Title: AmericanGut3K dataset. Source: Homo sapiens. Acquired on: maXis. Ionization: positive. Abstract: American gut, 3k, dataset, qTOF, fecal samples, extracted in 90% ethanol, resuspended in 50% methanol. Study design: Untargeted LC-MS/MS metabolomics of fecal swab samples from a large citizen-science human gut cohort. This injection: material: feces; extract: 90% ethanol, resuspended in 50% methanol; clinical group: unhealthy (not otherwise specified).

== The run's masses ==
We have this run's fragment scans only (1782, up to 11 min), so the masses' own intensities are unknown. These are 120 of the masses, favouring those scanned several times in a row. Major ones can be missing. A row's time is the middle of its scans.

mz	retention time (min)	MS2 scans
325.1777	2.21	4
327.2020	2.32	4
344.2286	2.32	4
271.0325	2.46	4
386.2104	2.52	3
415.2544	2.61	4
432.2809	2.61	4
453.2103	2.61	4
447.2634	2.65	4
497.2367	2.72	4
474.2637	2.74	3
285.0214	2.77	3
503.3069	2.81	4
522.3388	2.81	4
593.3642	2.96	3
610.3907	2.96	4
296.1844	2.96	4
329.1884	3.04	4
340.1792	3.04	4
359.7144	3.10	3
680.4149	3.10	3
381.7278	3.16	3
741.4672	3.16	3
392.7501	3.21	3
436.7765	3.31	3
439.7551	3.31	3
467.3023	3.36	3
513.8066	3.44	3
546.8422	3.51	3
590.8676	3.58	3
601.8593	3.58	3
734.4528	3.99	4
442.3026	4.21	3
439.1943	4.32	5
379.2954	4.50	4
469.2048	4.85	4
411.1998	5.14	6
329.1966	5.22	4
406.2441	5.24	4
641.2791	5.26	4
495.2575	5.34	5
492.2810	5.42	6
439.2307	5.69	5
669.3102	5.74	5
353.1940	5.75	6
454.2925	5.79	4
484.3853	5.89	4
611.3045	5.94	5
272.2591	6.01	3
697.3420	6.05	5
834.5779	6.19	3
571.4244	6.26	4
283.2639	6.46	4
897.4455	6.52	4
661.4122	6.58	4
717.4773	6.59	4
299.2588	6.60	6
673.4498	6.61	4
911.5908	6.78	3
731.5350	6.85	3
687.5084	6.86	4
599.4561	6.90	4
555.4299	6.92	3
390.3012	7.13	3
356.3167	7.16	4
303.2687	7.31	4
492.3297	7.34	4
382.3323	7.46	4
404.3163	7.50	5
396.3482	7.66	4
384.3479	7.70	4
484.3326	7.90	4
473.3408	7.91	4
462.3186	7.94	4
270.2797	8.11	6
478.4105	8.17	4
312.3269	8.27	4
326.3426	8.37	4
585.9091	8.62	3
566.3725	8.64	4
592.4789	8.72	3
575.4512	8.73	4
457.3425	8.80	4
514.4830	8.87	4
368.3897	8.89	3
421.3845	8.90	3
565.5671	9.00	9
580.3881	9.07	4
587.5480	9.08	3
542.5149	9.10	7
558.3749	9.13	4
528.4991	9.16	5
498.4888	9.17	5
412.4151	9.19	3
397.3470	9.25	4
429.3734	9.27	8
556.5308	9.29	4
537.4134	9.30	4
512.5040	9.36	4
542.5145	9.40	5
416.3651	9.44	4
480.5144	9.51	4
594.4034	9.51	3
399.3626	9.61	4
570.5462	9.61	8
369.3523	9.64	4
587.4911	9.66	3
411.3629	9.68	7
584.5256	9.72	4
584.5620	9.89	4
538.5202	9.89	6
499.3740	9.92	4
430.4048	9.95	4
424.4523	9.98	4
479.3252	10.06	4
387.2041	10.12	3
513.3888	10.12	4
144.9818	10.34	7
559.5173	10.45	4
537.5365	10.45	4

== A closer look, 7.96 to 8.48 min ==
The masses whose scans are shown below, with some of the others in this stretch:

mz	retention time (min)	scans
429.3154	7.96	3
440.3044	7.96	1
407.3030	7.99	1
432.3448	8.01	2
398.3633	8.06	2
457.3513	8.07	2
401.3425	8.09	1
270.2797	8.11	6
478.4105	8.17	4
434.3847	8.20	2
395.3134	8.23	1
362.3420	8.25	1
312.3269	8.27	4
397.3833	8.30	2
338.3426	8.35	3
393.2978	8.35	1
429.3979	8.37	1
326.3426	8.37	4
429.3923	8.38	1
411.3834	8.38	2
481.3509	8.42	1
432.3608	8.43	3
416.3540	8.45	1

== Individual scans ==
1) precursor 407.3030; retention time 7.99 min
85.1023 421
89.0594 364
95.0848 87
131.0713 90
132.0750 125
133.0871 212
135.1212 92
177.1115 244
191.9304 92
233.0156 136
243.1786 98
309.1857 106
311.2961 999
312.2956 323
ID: Best ion formula, uncertain: C21H43O7+. This scan alone may not settle the call. Confidence 0.70.
Fragment ions:
m/z 85.1023 C6H13+
m/z 89.0594 C4H9O2+
m/z 131.0713 C6H11O3+
m/z 311.2961 C20H39O2+

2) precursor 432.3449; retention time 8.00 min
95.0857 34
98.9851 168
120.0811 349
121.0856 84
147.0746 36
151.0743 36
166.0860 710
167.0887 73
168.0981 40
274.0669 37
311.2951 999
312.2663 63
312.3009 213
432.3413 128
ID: Likely formula C25H47NO3 ([M+Na]+, ion C25H47NNaO3+). This ion alone may not settle the call. Confidence 0.73.
Fragment ions:
m/z 120.0811 C8H10N+
m/z 166.0860 C9H12NO2+
m/z 311.2951 C20H39O2+
m/z 312.2663 C20H35NNa+

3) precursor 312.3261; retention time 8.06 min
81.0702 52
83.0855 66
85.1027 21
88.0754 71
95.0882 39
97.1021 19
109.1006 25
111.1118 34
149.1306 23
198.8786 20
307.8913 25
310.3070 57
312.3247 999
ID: Likely formula C20H41NO ([M+H]+, ion C20H42NO+).

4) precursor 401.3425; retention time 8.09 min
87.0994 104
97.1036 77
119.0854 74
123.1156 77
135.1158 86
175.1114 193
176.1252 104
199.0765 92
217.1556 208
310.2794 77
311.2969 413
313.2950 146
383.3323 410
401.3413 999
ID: Likely formula C27H44O2 ([M+H]+, ion C27H45O2+).

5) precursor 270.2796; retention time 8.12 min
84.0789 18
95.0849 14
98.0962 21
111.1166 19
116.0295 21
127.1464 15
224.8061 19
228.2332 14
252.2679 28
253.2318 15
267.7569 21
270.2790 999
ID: Best ion formula, uncertain: C17H36NO+.

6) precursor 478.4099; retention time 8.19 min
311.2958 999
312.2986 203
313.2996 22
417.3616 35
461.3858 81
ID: Composition C26H56NO6+; not identified further. Some main peaks are unassigned, so the spectrum may be mixed.

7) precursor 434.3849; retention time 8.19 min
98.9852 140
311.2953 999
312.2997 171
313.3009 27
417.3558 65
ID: Composition C24H52NO5+; not identified further. Some main peaks are unassigned, so the spectrum may be mixed.

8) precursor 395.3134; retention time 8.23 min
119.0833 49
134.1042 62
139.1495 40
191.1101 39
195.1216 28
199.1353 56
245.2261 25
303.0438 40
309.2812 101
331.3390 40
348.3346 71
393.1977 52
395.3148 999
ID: Composition C22H44NaO4+; not identified further. This ion alone may not settle the call.

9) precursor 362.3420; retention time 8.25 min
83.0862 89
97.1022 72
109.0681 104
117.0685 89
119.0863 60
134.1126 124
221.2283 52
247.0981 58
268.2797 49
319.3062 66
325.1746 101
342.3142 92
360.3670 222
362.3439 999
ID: Composition C24H44NO+; not identified further. This scan alone may not settle the call.

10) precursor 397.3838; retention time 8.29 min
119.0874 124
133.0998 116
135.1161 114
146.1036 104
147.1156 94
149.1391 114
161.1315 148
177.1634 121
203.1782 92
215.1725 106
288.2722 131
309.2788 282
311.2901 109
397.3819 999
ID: No annotation.

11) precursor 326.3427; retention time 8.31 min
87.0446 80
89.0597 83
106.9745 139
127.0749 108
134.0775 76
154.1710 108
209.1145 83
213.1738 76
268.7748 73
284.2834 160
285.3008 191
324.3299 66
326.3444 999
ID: Best ion formula, uncertain: C21H44NO+. This scan alone may not settle the call.

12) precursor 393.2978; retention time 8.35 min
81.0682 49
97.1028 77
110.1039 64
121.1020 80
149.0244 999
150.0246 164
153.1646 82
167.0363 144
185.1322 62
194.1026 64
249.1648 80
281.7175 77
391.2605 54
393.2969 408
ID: Composition C22H42NaO4+; not identified further. This scan alone may not settle the call.

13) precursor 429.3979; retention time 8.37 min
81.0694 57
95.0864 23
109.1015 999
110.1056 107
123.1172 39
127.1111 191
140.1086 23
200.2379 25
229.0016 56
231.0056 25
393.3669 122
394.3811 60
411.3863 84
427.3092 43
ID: Fragments with one fitting formula: 109.1015 C8H13+, 81.0694 C6H9+.

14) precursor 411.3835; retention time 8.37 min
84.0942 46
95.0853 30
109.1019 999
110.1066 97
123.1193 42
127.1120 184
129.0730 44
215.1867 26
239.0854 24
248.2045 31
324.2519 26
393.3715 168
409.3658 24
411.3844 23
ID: Composition C26H51O3+; not identified further. This scan alone may not settle the call. Confidence 0.95.
Fragment ions:
m/z 109.1019 C8H13+
m/z 127.1120 C8H15O+
m/z 411.3844 C26H51O3+ precursor
Possible structures for C26H50O3 [M+H]+ (probability):
4-(oxolan-2-yl)butan-2-yl octadecanoate, CCCCCCCCCCCCCCCCCC(=O)OC(C)CCC1CCCO1 0.12
not listed 0.88

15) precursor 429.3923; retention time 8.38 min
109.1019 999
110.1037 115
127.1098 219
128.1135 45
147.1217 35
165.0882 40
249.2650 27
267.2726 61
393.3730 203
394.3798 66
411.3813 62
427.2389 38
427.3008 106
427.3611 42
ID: Best ion formula, uncertain: C26H53O4+. This scan alone may not settle the call. Confidence 0.90.
Fragment ions:
m/z 109.1019 C8H13+
m/z 393.3730 C26H49O2+

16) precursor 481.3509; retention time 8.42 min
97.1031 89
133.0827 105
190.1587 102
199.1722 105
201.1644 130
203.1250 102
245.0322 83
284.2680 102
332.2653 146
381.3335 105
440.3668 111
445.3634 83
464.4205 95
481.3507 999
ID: Best ion formula, uncertain: C26H50NaO6+. This ion alone may not settle the call.

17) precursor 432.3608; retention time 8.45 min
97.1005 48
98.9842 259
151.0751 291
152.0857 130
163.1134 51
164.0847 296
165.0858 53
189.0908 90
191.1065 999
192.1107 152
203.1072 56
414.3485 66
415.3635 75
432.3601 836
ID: Formula candidates: C24H51NO3P+, score 0.39.

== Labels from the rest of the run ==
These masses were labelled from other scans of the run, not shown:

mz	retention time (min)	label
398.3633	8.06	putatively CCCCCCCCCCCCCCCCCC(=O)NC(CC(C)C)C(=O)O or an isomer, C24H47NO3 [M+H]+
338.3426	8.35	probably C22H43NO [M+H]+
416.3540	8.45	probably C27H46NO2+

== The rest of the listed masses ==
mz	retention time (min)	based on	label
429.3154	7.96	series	probably an ethoxylated polymer, one of a series 44.026 Da apart in neutral mass
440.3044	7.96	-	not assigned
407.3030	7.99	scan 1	tentatively C21H43O7+, in a PEG-type series, so probably a contaminant
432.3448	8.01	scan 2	probably C25H47NO3 [M+Na]+
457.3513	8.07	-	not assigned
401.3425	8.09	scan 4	probably C27H44O2 [M+H]+
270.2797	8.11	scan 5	tentatively C17H36NO+
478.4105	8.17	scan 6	probably C26H56NO6+ (the spectrum may be mixed)
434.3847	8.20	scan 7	probably C24H52NO5+ (the spectrum may be mixed)
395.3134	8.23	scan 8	probably C22H44NaO4+
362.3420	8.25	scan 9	probably C24H44NO+
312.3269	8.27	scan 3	probably C20H41NO [M+H]+
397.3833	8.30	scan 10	not assigned
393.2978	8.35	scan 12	probably C22H42NaO4+
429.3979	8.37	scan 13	not assigned
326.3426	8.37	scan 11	tentatively C21H44NO+
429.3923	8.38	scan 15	tentatively C26H53O4+
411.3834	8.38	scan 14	probably C26H51O3+
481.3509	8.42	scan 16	tentatively C26H50NaO6+
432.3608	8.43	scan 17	not assigned